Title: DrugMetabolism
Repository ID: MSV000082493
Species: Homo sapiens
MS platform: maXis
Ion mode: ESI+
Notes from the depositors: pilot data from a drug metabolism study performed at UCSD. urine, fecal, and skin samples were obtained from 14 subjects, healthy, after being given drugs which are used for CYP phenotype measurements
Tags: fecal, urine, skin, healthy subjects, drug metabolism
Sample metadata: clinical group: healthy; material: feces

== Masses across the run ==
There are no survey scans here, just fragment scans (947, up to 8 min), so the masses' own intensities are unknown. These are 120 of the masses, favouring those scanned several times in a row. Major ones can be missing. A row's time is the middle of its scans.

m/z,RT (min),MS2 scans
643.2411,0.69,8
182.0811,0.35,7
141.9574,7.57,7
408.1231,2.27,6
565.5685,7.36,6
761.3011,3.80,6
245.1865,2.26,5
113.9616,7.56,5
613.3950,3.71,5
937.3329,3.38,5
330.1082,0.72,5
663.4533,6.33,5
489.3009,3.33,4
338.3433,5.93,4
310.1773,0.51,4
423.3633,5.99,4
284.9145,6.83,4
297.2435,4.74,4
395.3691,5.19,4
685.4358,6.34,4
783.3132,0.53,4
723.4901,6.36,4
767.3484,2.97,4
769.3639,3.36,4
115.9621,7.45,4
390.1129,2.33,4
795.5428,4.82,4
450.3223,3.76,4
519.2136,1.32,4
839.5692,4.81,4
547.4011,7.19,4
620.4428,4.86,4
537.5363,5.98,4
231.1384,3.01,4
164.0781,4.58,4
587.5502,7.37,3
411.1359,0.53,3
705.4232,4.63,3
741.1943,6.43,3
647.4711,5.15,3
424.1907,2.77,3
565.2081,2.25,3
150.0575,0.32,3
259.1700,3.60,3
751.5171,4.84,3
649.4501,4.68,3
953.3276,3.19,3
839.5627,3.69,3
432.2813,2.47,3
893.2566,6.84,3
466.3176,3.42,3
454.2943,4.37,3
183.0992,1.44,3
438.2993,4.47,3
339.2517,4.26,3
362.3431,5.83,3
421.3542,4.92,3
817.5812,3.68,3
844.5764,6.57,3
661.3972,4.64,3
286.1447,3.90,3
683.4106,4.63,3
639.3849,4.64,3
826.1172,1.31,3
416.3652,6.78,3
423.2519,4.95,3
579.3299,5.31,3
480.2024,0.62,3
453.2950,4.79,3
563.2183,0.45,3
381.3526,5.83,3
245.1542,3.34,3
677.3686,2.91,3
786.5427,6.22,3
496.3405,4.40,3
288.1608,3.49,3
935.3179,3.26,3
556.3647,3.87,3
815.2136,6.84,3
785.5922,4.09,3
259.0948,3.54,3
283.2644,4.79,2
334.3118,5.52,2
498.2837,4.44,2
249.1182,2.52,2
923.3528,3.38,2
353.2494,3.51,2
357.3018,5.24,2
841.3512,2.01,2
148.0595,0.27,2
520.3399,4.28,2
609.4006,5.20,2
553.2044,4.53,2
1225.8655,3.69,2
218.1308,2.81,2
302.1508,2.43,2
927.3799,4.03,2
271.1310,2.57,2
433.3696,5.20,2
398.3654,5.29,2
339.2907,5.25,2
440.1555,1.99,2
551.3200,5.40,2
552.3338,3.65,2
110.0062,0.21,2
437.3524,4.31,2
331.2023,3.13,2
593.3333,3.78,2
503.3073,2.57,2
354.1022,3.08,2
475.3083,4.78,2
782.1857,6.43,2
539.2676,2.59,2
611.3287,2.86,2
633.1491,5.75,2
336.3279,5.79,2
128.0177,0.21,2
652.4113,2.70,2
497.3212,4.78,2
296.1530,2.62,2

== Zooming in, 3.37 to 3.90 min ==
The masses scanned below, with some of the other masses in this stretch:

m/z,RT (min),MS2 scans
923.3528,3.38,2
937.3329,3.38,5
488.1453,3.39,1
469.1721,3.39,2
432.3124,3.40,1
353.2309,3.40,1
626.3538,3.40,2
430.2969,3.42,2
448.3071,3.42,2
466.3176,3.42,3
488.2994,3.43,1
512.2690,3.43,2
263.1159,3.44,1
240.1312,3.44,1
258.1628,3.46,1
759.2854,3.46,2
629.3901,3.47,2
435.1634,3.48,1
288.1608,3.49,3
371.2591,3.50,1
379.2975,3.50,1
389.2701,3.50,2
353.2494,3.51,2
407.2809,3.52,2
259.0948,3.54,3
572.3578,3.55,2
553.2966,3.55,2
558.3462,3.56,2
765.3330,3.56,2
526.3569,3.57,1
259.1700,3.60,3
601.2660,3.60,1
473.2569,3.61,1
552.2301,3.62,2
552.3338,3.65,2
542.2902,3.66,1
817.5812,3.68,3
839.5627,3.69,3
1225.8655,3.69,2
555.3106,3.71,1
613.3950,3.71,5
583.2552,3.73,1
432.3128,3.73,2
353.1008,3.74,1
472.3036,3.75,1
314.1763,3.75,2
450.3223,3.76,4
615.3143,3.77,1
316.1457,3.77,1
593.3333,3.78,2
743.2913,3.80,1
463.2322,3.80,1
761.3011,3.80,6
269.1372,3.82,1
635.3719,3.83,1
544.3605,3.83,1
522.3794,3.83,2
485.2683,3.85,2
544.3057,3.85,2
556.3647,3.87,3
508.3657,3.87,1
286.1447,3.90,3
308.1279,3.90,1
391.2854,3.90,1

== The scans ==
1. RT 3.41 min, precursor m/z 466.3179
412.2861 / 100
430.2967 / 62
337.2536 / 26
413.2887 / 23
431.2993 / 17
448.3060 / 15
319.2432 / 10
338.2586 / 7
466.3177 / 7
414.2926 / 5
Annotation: Neutral formula C26H43NO6 ([M+H]+); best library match glycocholic acid, SMILES CC(CCC(=O)NCC(=O)O)C1CCC2C3C(O)CC4CC(O)CCC4(C)C3CC(O)C12C.
Assigned peaks:
319.2432 = C24H31+
337.2536 = C24H33O+
412.2861 = C26H38NO3+
430.2967 = C26H40NO4+
448.3060 = C26H42NO5+
466.3177 = precursor

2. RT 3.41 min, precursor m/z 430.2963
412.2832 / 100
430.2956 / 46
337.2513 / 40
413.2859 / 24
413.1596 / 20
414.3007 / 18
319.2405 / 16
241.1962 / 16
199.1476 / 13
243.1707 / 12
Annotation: Appears at about the same time as scan 1, and the two masses fit one molecule, C26H43NO6, as [M+H]+ there and [M+H-2H2O]+ here. The ion is then C26H40NO4+.
Assigned peaks:
199.1476 = C15H19+
241.1962 = C18H25+
319.2405 = C24H31+
337.2513 = C24H33O+
412.2832 = C26H38NO3+
430.2956 = precursor

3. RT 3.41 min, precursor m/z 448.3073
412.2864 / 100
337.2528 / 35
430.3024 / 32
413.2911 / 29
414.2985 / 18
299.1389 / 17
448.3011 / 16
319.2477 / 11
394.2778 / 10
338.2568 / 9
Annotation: Comes out with scan 1, and the two masses fit one molecule, C26H43NO6, as [M+H]+ there and [M+H-H2O]+ here. So this ion is probably C26H42NO5+.
Assigned peaks:
319.2477 = C17H35O5+
337.2528 = C24H33O+
412.2864 = C26H38NO3+
448.3011 = precursor

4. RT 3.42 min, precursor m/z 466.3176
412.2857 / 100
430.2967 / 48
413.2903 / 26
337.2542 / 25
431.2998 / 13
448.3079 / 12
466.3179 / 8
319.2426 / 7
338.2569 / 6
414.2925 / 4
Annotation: Level 2: glycocholic acid | C26H43NO6 | [M+H]+ | CC(CCC(=O)NCC(=O)O)C1CCC2C3C(O)CC4CC(O)CCC4(C)C3CC(O)C12C.
Assigned peaks:
319.2426 = C24H31+
412.2857 = C26H38NO3+
430.2967 = C26H40NO4+
448.3079 = C26H42NO5+
466.3179 = precursor

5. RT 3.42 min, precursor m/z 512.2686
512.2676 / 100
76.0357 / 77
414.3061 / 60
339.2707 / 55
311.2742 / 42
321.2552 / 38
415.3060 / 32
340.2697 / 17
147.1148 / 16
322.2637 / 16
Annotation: Best ion formula, uncertain: C26H42NO7S+. (p = 0.80). Likely class: Steroids and steroid derivatives.
Assigned peaks:
147.1148 = C11H15+
321.2552 = C24H33+
339.2707 = C21H39OS+
512.2676 = precursor

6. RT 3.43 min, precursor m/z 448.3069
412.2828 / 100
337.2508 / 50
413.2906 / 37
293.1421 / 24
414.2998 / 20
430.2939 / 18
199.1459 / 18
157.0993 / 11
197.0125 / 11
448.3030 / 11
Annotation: Comes out with scan 1, and together they fit one molecule, C26H43NO6, as [M+H]+ there and [M+H-H2O]+ here. That would make the ion C26H42NO5+.
Assigned peaks:
157.0993 = C12H13+
199.1459 = C15H19+
337.2508 = C24H33O+
412.2828 = C26H38NO3+
430.2939 = C26H40NO4+
448.3030 = precursor

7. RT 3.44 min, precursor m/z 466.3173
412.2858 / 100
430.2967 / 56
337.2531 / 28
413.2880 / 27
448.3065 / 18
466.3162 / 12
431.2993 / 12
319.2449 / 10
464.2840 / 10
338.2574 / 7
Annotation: glycocholic acid, C26H43NO6, [M+H]+, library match (level 2). SMILES CC(CCC(=O)NCC(=O)O)C1CCC2C3C(O)CC4CC(O)CCC4(C)C3CC(O)C12C. Belongs to Lipids and lipid-like molecules / Steroids and steroid derivatives.
Assigned peaks:
319.2449 = C17H35O5+
337.2531 = C24H33O+
412.2858 = C26H38NO3+
430.2967 = C26H40NO4+
448.3065 = C26H42NO5+
466.3162 = precursor

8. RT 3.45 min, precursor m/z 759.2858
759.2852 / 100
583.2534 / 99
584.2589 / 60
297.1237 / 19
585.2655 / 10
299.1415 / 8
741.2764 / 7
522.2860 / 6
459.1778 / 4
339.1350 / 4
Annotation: Likely formula C39H42N4O12 ([M+H]+, ion C39H43N4O12+). (p = 0.92). Likely class: Tetrapyrroles and derivatives.
Assigned peaks:
583.2534 = C33H35N4O6+
741.2764 = C39H41N4O11+
759.2852 = precursor

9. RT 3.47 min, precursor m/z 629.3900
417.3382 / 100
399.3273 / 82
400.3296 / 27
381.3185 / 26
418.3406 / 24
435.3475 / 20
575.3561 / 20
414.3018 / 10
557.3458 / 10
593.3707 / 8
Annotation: Likely formula C33H56O11 ([M+H]+, ion C33H57O11+). (p = 0.85). Likely class: Steroids and steroid derivatives.
Assigned peaks:
399.3273 = C27H43O2+
417.3382 = C27H45O3+
435.3475 = C27H47O4+
557.3458 = C33H49O7+
575.3561 = C33H51O8+
593.3707 = C33H53O9+

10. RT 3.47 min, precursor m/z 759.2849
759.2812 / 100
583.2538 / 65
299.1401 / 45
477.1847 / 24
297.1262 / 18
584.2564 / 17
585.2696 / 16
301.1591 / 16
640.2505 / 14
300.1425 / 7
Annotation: Likely formula C39H42N4O12 ([M+H]+, ion C39H43N4O12+). A better scan would help confirm this. (p = 0.89).
Assigned peaks:
583.2538 = C33H35N4O6+
759.2812 = precursor

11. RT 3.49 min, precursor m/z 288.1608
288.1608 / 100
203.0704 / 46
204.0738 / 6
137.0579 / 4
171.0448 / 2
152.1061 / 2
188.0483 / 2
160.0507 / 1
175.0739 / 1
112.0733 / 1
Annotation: Best ion formula, uncertain: C17H22NO3+. (p = 0.78).
Assigned peaks:
137.0579 = C8H9O2+
171.0448 = C11H7O2+
203.0704 = C12H11O3+
288.1608 = precursor

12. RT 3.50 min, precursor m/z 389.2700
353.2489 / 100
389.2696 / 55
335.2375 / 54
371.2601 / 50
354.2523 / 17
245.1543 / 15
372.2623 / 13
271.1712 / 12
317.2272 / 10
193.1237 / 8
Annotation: Ion formula C24H37O4+; adduct and structure open. (p = 1.00). Likely class: Steroids and steroid derivatives.
Assigned peaks:
245.1543 = C16H21O2+
317.2272 = C24H29+
335.2375 = C24H31O+
353.2489 = C24H33O2+
371.2601 = C24H35O3+
389.2696 = precursor

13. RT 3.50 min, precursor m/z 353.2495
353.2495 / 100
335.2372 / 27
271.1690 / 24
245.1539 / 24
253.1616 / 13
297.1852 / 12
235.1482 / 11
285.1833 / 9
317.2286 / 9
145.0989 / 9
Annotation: Ion formula C24H33O2+; adduct and structure open. (p = 1.00). Likely class: Steroids and steroid derivatives. Possibly formed in the source.
Assigned peaks:
235.1482 = C18H19+
245.1539 = C16H21O2+
271.1690 = C18H23O2+
285.1833 = C19H25O2+
297.1852 = C20H25O2+
335.2372 = C24H31O+
353.2495 = precursor

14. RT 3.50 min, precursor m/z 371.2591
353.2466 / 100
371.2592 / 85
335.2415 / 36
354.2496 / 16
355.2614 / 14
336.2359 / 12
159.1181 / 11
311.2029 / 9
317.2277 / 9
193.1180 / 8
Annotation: Best ion formula, uncertain: C24H35O3+. Possibly formed in the source. (p = 0.87).
Assigned peaks:
317.2277 = C24H29+
353.2466 = C24H33O2+
371.2592 = precursor

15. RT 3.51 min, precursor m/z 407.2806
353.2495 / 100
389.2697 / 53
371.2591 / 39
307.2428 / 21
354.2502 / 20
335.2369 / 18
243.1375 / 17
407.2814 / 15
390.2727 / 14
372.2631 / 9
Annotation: Tentatively 3-alpha-7-beta-12-keto, CC(CCC(=O)O)C1CCC2C3C(O)CC4CC(O)CCC4(C)C3CC(=O)C12C (C24H38O5, [M+H]+).

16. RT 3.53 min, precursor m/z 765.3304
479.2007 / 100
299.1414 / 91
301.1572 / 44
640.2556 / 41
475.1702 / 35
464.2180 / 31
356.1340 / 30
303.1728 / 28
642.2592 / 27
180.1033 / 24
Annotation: Best ion formula, uncertain: C39H49N4O12+. A better scan would help confirm this. (p = 0.68).
Assigned peaks:
303.1728 = C22H23O+
356.1340 = C16H22NO8+
640.2556 = C37H38NO9+
642.2592 = C32H40N3O11+

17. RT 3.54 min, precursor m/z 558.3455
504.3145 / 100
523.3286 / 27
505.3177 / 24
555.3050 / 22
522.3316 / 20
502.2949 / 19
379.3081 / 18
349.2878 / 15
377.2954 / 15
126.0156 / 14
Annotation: Best ion formula, uncertain: C29H52NO7S+. (p = 0.56).
Candidates for C29H51NO7S [M+H]+, with the chance of each:
CC(CCCC(C)C1CCC2C3C(O)CC4CC(O)CCC4(C)C3CC(O)C12C)C(=O)NCCS(=O)(=O)O 0.23
not listed 0.77
Assigned peaks:
504.3145 = C29H46NO4S+

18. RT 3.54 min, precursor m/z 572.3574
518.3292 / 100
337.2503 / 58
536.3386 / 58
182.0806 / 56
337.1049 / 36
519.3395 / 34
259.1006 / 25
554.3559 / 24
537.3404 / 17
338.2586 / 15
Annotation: Best ion formula, uncertain: C33H50NO7+. (p = 0.80). Likely class: Steroids and steroid derivatives.
Assigned peaks:
182.0806 = C9H12NO3+
337.2503 = C24H33O+
518.3292 = C33H44NO4+
536.3386 = C33H46NO5+

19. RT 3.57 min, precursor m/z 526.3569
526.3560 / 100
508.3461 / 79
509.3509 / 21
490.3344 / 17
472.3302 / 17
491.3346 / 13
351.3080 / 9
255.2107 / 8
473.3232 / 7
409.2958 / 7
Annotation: Losses from the precursor: H2O to 508.3461, 2 H2O to 490.3344. Formula: undetermined. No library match.

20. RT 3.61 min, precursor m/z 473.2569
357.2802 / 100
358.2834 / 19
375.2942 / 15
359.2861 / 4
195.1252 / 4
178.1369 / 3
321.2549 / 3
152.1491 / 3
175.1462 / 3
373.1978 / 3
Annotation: Likely formula C24H40O7S ([M+H]+, ion C24H41O7S+). (p = 0.91). Likely class: Steroids and steroid derivatives.
Assigned peaks:
357.2802 = C21H41O2S+

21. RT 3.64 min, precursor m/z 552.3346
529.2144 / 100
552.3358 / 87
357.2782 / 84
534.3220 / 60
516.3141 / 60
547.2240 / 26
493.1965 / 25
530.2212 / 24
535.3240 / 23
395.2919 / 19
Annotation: Losses from the precursor: H2O to 534.3220, 2 H2O to 516.3141. Formula: undetermined. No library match.

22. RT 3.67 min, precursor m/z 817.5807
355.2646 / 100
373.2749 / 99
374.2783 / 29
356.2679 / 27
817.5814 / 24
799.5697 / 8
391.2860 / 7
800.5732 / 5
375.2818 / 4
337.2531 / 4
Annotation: Best ion formula, uncertain: C48H81O10+. (p = 0.72).
Assigned peaks:
355.2646 = C24H35O2+
373.2749 = C24H37O3+
391.2860 = C24H39O4+
799.5697 = C48H79O9+
817.5814 = precursor

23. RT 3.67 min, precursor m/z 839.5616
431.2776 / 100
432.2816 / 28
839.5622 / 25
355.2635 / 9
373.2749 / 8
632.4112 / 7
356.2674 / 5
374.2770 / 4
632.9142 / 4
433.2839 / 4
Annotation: Ion formula C48H80NaO10+; adduct and structure open. (p = 1.00). Likely class: Steroids and steroid derivatives.
Assigned peaks:
355.2635 = C24H35O2+
373.2749 = C24H37O3+
839.5622 = precursor

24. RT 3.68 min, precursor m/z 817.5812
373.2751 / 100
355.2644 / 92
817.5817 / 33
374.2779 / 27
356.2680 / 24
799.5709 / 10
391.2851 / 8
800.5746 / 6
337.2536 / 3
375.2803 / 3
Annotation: Ion formula C48H81O10+; adduct and structure open. (p = 1.00). Likely class: Steroids and steroid derivatives.
Assigned peaks:
355.2644 = C24H35O2+
373.2751 = C24H37O3+
391.2851 = C24H39O4+
799.5709 = C48H79O9+
817.5817 = precursor

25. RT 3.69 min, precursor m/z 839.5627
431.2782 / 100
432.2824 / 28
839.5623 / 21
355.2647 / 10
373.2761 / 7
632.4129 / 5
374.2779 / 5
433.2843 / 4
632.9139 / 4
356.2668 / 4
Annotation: Ion formula C48H80NaO10+; adduct and structure open. (p = 1.00). Likely class: Steroids and steroid derivatives.
Assigned peaks:
355.2647 = C24H35O2+
839.5623 = precursor

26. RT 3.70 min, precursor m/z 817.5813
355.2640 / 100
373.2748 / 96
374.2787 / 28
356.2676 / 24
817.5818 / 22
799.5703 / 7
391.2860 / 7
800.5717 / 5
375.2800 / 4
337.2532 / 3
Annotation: Ion formula C48H81O10+; adduct and structure open. (p = 1.00). Likely class: Steroids and steroid derivatives.
Assigned peaks:
355.2640 = C24H35O2+
373.2748 = C24H37O3+
391.2860 = C24H39O4+
799.5703 = C48H79O9+
817.5818 = precursor

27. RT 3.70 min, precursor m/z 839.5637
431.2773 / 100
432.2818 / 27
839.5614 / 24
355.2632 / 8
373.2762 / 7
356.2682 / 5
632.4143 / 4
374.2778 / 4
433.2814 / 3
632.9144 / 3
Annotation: Ion formula C48H80NaO10+; adduct and structure open. (p = 1.00). Likely class: Steroids and steroid derivatives.
Assigned peaks:
355.2632 = C24H35O2+
839.5614 = precursor

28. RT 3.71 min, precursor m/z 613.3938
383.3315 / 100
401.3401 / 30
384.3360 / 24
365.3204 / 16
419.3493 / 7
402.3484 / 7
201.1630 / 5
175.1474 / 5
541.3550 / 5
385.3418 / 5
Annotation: [M+H]+ of C33H56O10; a weak lead is cholestane-3,7,12,25-tetrol-3-glucuronide, CC(CCCC(C)(C)O)C1CCC2C3C(O)CC4CC(OC5OC(C(=O)O)C(O)C(O)C5O)CCC4(C)C3CC(O)C12C or something close to it. (p = 0.51).
Candidates for C33H56O10 [M+H]+, with the chance of each:
cholestane-3,7,12,25-tetrol-3-glucuronide, CC(CCCC(C)(C)O)C1CCC2C3C(O)CC4CC(OC5OC(C(=O)O)C(O)C(O)C5O)CCC4(C)C3CC(O)C12C 0.20
not listed 0.80
Assigned peaks:
175.1474 = C13H19+
201.1630 = C15H21+
383.3315 = C27H43O+
401.3401 = C27H45O2+
419.3493 = C27H47O3+
541.3550 = C33H49O6+

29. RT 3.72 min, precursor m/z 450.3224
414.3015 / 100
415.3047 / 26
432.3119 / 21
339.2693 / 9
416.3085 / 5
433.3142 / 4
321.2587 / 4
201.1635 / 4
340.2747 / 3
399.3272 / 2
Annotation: [M+H]+ of C26H43NO5: Glycoursodeoxycholic acid, CC(CCC(=O)NCC(=O)O)C1CCC2C3C(O)CC4CC(O)CCC4(C)C3CCC12C, or an isomer much like it. (p = 1.00). Likely class: Steroids and steroid derivatives.
Assigned peaks:
321.2587 = C24H33+
339.2693 = C24H35O+
414.3015 = C26H40NO3+
432.3119 = C26H42NO4+

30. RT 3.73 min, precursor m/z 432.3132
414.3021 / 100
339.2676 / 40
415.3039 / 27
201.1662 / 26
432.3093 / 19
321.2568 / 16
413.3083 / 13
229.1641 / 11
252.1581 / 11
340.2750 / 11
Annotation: Appears at about the same time as scan 29, and the two masses fit one molecule, C26H43NO5, as [M+H]+ there and [M+H-H2O]+ here. That would make the ion C26H42NO4+.
Assigned peaks:
252.1581 = C14H22NO3+
321.2568 = C24H33+
339.2676 = C24H35O+
414.3021 = C26H40NO3+
432.3093 = precursor

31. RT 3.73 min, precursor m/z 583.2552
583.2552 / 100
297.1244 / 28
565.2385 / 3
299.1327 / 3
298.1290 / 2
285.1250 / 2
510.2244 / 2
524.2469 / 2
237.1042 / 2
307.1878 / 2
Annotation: Best ion formula, uncertain: C33H35N4O6+. (p = 0.85).
Candidates for C33H34N4O6 [M+H]+, with the chance of each:
C=CC1=C(C)C(=O)NC1=Cc1[nH]c(Cc2[nH]c3c(c2CCC(=O)O)C(C)C2=C(C=C)C(=O)NC2=C3)c(CCC(=O)O)c1C 0.07
COc1cn2c(c(Cc3c4n(cc(OC)c3=O)-c3c(ccnc3CC(C)C)C4O)c1=O)C(=O)c1ccnc(CC(C)C)c1-2 (in silico) 0.04
not listed 0.89
Assigned peaks:
285.1250 = C21H17O+
299.1327 = C12H19N4O5+
510.2244 = C32H32NO5+
565.2385 = C33H33N4O5+
583.2552 = precursor

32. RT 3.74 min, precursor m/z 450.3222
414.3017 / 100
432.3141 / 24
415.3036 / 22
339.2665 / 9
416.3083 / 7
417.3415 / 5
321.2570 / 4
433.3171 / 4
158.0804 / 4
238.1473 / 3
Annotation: Level 2: Glycoursodeoxycholic acid | C26H43NO5 | [M+H]+ | CC(CCC(=O)NCC(=O)O)C1CCC2C3C(O)CC4CC(O)CCC4(C)C3CCC12C Could also be Glycohyodeoxycholic acid (CC(CCC(=O)NCC(=O)O)C1CCC2C3CC(O)C4CC(O)CCC4(C)C3CCC12C). Class: Steroids and steroid derivatives.
Assigned peaks:
158.0804 = C7H12NO3+
321.2570 = C24H33+
339.2665 = C24H35O+
414.3017 = C26H40NO3+

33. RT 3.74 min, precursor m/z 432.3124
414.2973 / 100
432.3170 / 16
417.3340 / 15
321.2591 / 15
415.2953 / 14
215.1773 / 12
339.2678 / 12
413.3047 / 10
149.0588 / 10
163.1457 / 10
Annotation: Elutes with scan 29, and together they fit one molecule, C26H43NO5, as [M+H]+ there and [M+H-H2O]+ here. The ion is then C26H42NO4+.
Assigned peaks:
149.0588 = C9H9O2+
215.1773 = C16H23+
321.2591 = C24H33+
339.2678 = C24H35O+
414.2973 = C26H40NO3+

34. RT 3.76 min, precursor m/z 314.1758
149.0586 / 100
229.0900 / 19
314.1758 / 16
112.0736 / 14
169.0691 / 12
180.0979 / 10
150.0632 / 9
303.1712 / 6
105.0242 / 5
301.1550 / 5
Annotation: Best ion formula, uncertain: C19H24NO3+. (p = 0.63).
Assigned peaks:
149.0586 = C9H9O2+
314.1758 = precursor

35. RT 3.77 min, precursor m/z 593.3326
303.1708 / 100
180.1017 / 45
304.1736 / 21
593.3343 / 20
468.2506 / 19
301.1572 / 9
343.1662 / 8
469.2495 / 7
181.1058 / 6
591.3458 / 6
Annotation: Likely formula C33H44N4O6 ([M+H]+, ion C33H45N4O6+). (p = 0.99).
Candidates for C33H44N4O6 [M+H]+, with the chance of each:
Urobilinogen, CCC1=C(C)C(Cc2[nH]c(Cc3[nH]c(CC4NC(=O)C(C)=C4CC)c(C)c3CCC(=O)O)c(CCC(=O)O)c2C)NC1=O 0.47
CCC1=C(C)C(Cc2[nH]c(Cc3[nH]c(CC4NC(=O)C(CC)=C4C)c(C)c3CCC(=O)O)c(CCC(=O)O)c2C)NC1=O 0.14
not listed 0.39
Assigned peaks:
180.1017 = C10H14NO2+
301.1572 = C22H21O+
469.2495 = C30H33N2O3+
593.3343 = precursor

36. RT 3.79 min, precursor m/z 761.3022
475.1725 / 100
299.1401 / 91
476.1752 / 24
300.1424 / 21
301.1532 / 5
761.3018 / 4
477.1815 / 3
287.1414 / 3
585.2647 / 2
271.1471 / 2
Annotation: [M+H]+ of C39H44N4O12; a weak lead is Bilirubin glucuronide, C=CC1=C(C)C(=Cc2[nH]c(Cc3[nH]c(C=C4NC(=O)C(C)=C4C=C)c(C)c3CCC(=O)O)c(CCC(=O)OC3OC(C(=O)O)C(O)C(O)C3O)c2C)NC1=O or something close to it. (p = 0.52). Likely class: Tetrapyrroles and derivatives.
Candidates for C39H44N4O12 [M+H]+, with the chance of each:
Bilirubin glucuronide, C=CC1=C(C)C(=Cc2[nH]c(Cc3[nH]c(C=C4NC(=O)C(C)=C4C=C)c(C)c3CCC(=O)O)c(CCC(=O)OC3OC(C(=O)O)C(O)C(O)C3O)c2C)NC1=O 0.23
mono(glucosyluronic acid)bilirubin, C=CC1=C(C)C(=Cc2[nH]c(Cc3[nH]c(C=C4NC(=O)C(C)=C4C=C)c(C)c3CCC(=O)OC3OC(C(=O)O)C(O)C(O)C3O)c(CCC(=O)O)c2C)NC1=O 0.21
C=CC1=C(C)C(=Cc2[nH]c(Cc3[nH]c(C=C4NC(=O)C(C)=C4C=C)c(C)c3CCC(=O)O)c(CCC(=O)OC3C(O)C(O)OC(C(=O)O)C3O)c2C)NC1=O 0.03
C=CC1=C(C)C(=Cc2[nH]c(Cc3[nH]c(C=C4NC(=O)C(C)=C4C=C)c(C)c3CCC(=O)O)c(CCC(=O)OC3C(O)OC(C(=O)O)C(O)C3O)c2C)NC1=O 0.03
not listed 0.50
Assigned peaks:
301.1532 = C17H21N2O3+
761.3018 = precursor

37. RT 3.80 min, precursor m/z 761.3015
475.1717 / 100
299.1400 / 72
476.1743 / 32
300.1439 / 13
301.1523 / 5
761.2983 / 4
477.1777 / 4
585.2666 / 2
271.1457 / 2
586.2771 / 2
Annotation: Likely formula C39H44N4O12 ([M+H]+, ion C39H45N4O12+). (p = 0.88). Likely class: Tetrapyrroles and derivatives.
Candidates for C39H44N4O12 [M+H]+, with the chance of each:
Bilirubin glucuronide, C=CC1=C(C)C(=Cc2[nH]c(Cc3[nH]c(C=C4NC(=O)C(C)=C4C=C)c(C)c3CCC(=O)O)c(CCC(=O)OC3OC(C(=O)O)C(O)C(O)C3O)c2C)NC1=O 0.22
mono(glucosyluronic acid)bilirubin, C=CC1=C(C)C(=Cc2[nH]c(Cc3[nH]c(C=C4NC(=O)C(C)=C4C=C)c(C)c3CCC(=O)OC3OC(C(=O)O)C(O)C(O)C3O)c(CCC(=O)O)c2C)NC1=O 0.13
C=CC1=C(C)C(=Cc2[nH]c(Cc3[nH]c(C=C4NC(=O)C(C)=C4C=C)c(C)c3CCC(=O)O)c(CCC(=O)OC3C(O)OC(C(=O)O)C(O)C3O)c2C)NC1=O 0.12
C=CC1=C(C)C(=Cc2[nH]c(Cc3[nH]c(C=C4NC(=O)C(C)=C4C=C)c(C)c3CCC(=O)OC3C(O)C(O)OC(C(=O)O)C3O)c(CCC(=O)O)c2C)NC1=O 0.04
C=CC1=C(C)C(=Cc2[nH]c(Cc3[nH]c(C=C4NC(=O)C(C)=C4C=C)c(C)c3CCC(=O)O)c(CCC(=O)OC3C(O)C(O)OC(C(=O)O)C3O)c2C)NC1=O 0.03
not listed 0.46

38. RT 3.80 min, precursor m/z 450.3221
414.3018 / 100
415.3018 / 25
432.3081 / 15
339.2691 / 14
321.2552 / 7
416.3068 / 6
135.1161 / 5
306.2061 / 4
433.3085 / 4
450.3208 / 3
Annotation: C26H43NO5, [M+H]+: Glycoursodeoxycholic acid or an isomer (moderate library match). CC(CCC(=O)NCC(=O)O)C1CCC2C3C(O)CC4CC(O)CCC4(C)C3CCC12C The isomer Glycohyodeoxycholic acid (CC(CCC(=O)NCC(=O)O)C1CCC2C3CC(O)C4CC(O)CCC4(C)C3CCC12C) fits about as well.
Assigned peaks:
321.2552 = C24H33+
339.2691 = C24H35O+
414.3018 = C26H40NO3+
432.3081 = C26H42NO4+
450.3208 = precursor

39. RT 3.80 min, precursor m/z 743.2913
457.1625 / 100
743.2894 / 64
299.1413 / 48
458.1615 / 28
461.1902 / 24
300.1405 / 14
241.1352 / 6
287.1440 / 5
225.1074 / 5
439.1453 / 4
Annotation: Best ion formula, uncertain: C39H43N4O11+. This ion alone may not settle the call. (p = 0.78).
Assigned peaks:
225.1074 = C7H17N2O6+
743.2894 = precursor

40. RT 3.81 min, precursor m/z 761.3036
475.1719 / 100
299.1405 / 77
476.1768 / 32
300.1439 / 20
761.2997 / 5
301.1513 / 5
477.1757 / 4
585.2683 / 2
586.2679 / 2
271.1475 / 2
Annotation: [M+H]+ of C39H44N4O12; a weak lead is Bilirubin glucuronide, C=CC1=C(C)C(=Cc2[nH]c(Cc3[nH]c(C=C4NC(=O)C(C)=C4C=C)c(C)c3CCC(=O)O)c(CCC(=O)OC3OC(C(=O)O)C(O)C(O)C3O)c2C)NC1=O or something close to it. (p = 0.52).
Candidates for C39H44N4O12 [M+H]+, with the chance of each:
Bilirubin glucuronide, C=CC1=C(C)C(=Cc2[nH]c(Cc3[nH]c(C=C4NC(=O)C(C)=C4C=C)c(C)c3CCC(=O)O)c(CCC(=O)OC3OC(C(=O)O)C(O)C(O)C3O)c2C)NC1=O 0.23
mono(glucosyluronic acid)bilirubin, C=CC1=C(C)C(=Cc2[nH]c(Cc3[nH]c(C=C4NC(=O)C(C)=C4C=C)c(C)c3CCC(=O)OC3OC(C(=O)O)C(O)C(O)C3O)c(CCC(=O)O)c2C)NC1=O 0.21
C=CC1=C(C)C(=Cc2[nH]c(Cc3[nH]c(C=C4NC(=O)C(C)=C4C=C)c(C)c3CCC(=O)O)c(CCC(=O)OC3C(O)C(O)OC(C(=O)O)C3O)c2C)NC1=O 0.03
C=CC1=C(C)C(=Cc2[nH]c(Cc3[nH]c(C=C4NC(=O)C(C)=C4C=C)c(C)c3CCC(=O)O)c(CCC(=O)OC3C(O)OC(C(=O)O)C(O)C3O)c2C)NC1=O 0.03
not listed 0.50

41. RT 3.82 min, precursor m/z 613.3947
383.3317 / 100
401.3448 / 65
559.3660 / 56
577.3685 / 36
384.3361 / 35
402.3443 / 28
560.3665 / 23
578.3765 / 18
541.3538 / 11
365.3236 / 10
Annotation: [M+H]+ of C33H56O10; a weak lead is cholestane-3,7,12,25-tetrol-3-glucuronide, CC(CCCC(C)(C)O)C1CCC2C3C(O)CC4CC(OC5OC(C(=O)O)C(O)C(O)C5O)CCC4(C)C3CC(O)C12C or something close to it. (p = 0.51). Likely class: Steroids and steroid derivatives.
Candidates for C33H56O10 [M+H]+, with the chance of each:
cholestane-3,7,12,25-tetrol-3-glucuronide, CC(CCCC(C)(C)O)C1CCC2C3C(O)CC4CC(OC5OC(C(=O)O)C(O)C(O)C5O)CCC4(C)C3CC(O)C12C 0.19
not listed 0.81
Assigned peaks:
383.3317 = C27H43O+
541.3538 = C33H49O6+
559.3660 = C33H51O7+
577.3685 = C33H53O8+

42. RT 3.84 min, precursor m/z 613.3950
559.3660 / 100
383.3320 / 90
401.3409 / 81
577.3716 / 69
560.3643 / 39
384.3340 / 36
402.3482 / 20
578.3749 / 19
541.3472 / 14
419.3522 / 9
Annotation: [M+H]+ of C33H56O10; a weak lead is cholestane-3,7,12,25-tetrol-3-glucuronide, CC(CCCC(C)(C)O)C1CCC2C3C(O)CC4CC(OC5OC(C(=O)O)C(O)C(O)C5O)CCC4(C)C3CC(O)C12C or something close to it. (p = 0.50).
Candidates for C33H56O10 [M+H]+, with the chance of each:
cholestane-3,7,12,25-tetrol-3-glucuronide, CC(CCCC(C)(C)O)C1CCC2C3C(O)CC4CC(OC5OC(C(=O)O)C(O)C(O)C5O)CCC4(C)C3CC(O)C12C 0.19
not listed 0.81
Assigned peaks:
383.3320 = C27H43O+
401.3409 = C27H45O2+
419.3522 = C27H47O3+
541.3472 = C33H49O6+
559.3660 = C33H51O7+
577.3716 = C33H53O8+

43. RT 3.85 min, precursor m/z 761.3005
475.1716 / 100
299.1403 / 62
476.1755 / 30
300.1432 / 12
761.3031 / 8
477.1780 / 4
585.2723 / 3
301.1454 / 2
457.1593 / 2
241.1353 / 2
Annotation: Likely formula C39H44N4O12 ([M+H]+, ion C39H45N4O12+). (p = 0.89). Likely class: Tetrapyrroles and derivatives.
Candidates for C39H44N4O12 [M+H]+, with the chance of each:
Bilirubin glucuronide, C=CC1=C(C)C(=Cc2[nH]c(Cc3[nH]c(C=C4NC(=O)C(C)=C4C=C)c(C)c3CCC(=O)O)c(CCC(=O)OC3OC(C(=O)O)C(O)C(O)C3O)c2C)NC1=O 0.22
mono(glucosyluronic acid)bilirubin, C=CC1=C(C)C(=Cc2[nH]c(Cc3[nH]c(C=C4NC(=O)C(C)=C4C=C)c(C)c3CCC(=O)OC3OC(C(=O)O)C(O)C(O)C3O)c(CCC(=O)O)c2C)NC1=O 0.13
C=CC1=C(C)C(=Cc2[nH]c(Cc3[nH]c(C=C4NC(=O)C(C)=C4C=C)c(C)c3CCC(=O)O)c(CCC(=O)OC3C(O)OC(C(=O)O)C(O)C3O)c2C)NC1=O 0.12
C=CC1=C(C)C(=Cc2[nH]c(Cc3[nH]c(C=C4NC(=O)C(C)=C4C=C)c(C)c3CCC(=O)OC3C(O)C(O)OC(C(=O)O)C3O)c(CCC(=O)O)c2C)NC1=O 0.04
C=CC1=C(C)C(=Cc2[nH]c(Cc3[nH]c(C=C4NC(=O)C(C)=C4C=C)c(C)c3CCC(=O)O)c(CCC(=O)OC3C(O)C(O)OC(C(=O)O)C3O)c2C)NC1=O 0.03
not listed 0.46

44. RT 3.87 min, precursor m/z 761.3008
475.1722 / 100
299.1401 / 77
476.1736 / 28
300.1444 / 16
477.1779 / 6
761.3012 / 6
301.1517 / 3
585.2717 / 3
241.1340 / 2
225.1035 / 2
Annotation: Likely formula C39H44N4O12 ([M+H]+, ion C39H45N4O12+). (p = 0.88).
Candidates for C39H44N4O12 [M+H]+, with the chance of each:
Bilirubin glucuronide, C=CC1=C(C)C(=Cc2[nH]c(Cc3[nH]c(C=C4NC(=O)C(C)=C4C=C)c(C)c3CCC(=O)O)c(CCC(=O)OC3OC(C(=O)O)C(O)C(O)C3O)c2C)NC1=O 0.22
mono(glucosyluronic acid)bilirubin, C=CC1=C(C)C(=Cc2[nH]c(Cc3[nH]c(C=C4NC(=O)C(C)=C4C=C)c(C)c3CCC(=O)OC3OC(C(=O)O)C(O)C(O)C3O)c(CCC(=O)O)c2C)NC1=O 0.13
C=CC1=C(C)C(=Cc2[nH]c(Cc3[nH]c(C=C4NC(=O)C(C)=C4C=C)c(C)c3CCC(=O)O)c(CCC(=O)OC3C(O)OC(C(=O)O)C(O)C3O)c2C)NC1=O 0.12
C=CC1=C(C)C(=Cc2[nH]c(Cc3[nH]c(C=C4NC(=O)C(C)=C4C=C)c(C)c3CCC(=O)OC3C(O)C(O)OC(C(=O)O)C3O)c(CCC(=O)O)c2C)NC1=O 0.04
C=CC1=C(C)C(=Cc2[nH]c(Cc3[nH]c(C=C4NC(=O)C(C)=C4C=C)c(C)c3CCC(=O)O)c(CCC(=O)OC3C(O)C(O)OC(C(=O)O)C3O)c2C)NC1=O 0.03
not listed 0.46

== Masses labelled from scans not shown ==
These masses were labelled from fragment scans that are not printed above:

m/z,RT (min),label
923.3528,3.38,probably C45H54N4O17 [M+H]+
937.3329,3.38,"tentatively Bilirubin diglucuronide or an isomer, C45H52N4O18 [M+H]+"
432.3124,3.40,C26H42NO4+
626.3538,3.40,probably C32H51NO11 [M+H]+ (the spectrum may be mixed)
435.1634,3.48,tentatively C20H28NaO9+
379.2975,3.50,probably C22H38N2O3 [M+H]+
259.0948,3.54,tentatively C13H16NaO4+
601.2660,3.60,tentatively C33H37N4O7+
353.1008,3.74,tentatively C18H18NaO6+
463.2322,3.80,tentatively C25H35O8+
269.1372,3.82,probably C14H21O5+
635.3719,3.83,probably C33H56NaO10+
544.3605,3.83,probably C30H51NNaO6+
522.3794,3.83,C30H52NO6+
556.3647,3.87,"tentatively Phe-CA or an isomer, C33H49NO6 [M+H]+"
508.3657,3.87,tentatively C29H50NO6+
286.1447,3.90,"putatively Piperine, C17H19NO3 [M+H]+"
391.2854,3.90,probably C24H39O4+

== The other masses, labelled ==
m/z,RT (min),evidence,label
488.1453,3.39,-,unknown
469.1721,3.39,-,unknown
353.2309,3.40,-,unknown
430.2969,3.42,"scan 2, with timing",probably [M+H-2H2O]+ of the molecule that gives 466.3176 (putatively glycocholic acid)
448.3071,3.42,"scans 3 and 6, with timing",probably [M+H-H2O]+ of the molecule that gives 466.3176 (putatively glycocholic acid)
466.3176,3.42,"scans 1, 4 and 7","putatively glycocholic acid, C26H43NO6 [M+H]+"
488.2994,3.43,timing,probably [M+Na]+ of the molecule that gives 466.3176 (putatively glycocholic acid)
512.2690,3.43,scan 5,tentatively C26H42NO7S+
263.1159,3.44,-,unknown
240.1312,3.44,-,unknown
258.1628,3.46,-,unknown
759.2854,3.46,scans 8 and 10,probably C39H42N4O12 [M+H]+
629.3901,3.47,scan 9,probably C33H56O11 [M+H]+
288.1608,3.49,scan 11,tentatively C17H22NO3+
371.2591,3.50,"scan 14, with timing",probably [M+H-2H2O]+ of the molecule that gives 407.2809 (tentatively 3-alpha-7-beta-12-keto)
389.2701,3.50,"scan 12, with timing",probably [M+H-H2O]+ of the molecule that gives 407.2809 (tentatively 3-alpha-7-beta-12-keto)
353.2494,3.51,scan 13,C24H33O2+
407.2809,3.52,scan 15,"tentatively 3-alpha-7-beta-12-keto, C24H38O5 [M+H]+"
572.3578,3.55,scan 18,tentatively C33H50NO7+
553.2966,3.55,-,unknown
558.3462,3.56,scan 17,tentatively C29H52NO7S+
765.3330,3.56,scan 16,tentatively C39H49N4O12+
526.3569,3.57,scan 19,unknown
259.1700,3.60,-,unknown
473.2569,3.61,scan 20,probably C24H40O7S [M+H]+
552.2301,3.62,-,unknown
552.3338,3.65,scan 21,unknown
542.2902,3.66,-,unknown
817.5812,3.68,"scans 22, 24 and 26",tentatively C48H81O10+
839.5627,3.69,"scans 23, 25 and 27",C48H80NaO10+
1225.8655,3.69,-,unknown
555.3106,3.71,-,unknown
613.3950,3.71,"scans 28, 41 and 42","tentatively cholestane-3,7,12,25-tetrol-3-glucuronide or an isomer, C33H56O10 [M+H]+"
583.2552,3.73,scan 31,tentatively C33H35N4O6+
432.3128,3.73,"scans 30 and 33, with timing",probably [M+H-H2O]+ of the molecule that gives 450.3223 (Glycoursodeoxycholic acid or an isomer)
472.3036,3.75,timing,probably [M+Na]+ of the molecule that gives 450.3223 (Glycoursodeoxycholic acid or an isomer)
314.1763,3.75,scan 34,tentatively C19H24NO3+
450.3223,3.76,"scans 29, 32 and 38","Glycoursodeoxycholic acid or an isomer, C26H43NO5 [M+H]+"
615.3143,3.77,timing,probably [M+Na]+ of the molecule that gives 593.3333 (C33H44N4O6)
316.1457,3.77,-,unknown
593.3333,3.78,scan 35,probably C33H44N4O6 [M+H]+
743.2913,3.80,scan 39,tentatively C39H43N4O11+
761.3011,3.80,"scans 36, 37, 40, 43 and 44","tentatively Bilirubin glucuronide or an isomer, C39H44N4O12 [M+H]+"
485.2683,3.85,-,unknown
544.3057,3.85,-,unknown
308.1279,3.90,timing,probably [M+Na]+ of the molecule that gives 286.1447 (putatively Piperine)

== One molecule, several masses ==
- At 3.42 min, 4 masses probably come from one molecule, putatively glycocholic acid (C26H43NO6): 466.3176 [M+H]+, 488.2994 [M+Na]+, 448.3071 [M+H-H2O]+ and 430.2969 [M+H-2H2O]+.
- At 3.52 min, 3 masses probably come from one molecule, tentatively 3-alpha-7-beta-12-keto (C24H38O5): 407.2809 [M+H]+, 389.2701 [M+H-H2O]+ and 371.2591 [M+H-2H2O]+.
- At 3.76 min, 3 masses probably come from one molecule, Glycoursodeoxycholic acid or an isomer (C26H43NO5): 450.3223 [M+H]+, 472.3036 [M+Na]+ and 432.3128 [M+H-H2O]+.
- At 3.78 min, 2 masses probably come from one molecule, C33H44N4O6: 593.3333 [M+H]+ and 615.3143 [M+Na]+.
- At 3.90 min, 2 masses probably come from one molecule, putatively Piperine (C17H19NO3): 286.1447 [M+H]+ and 308.1279 [M+Na]+.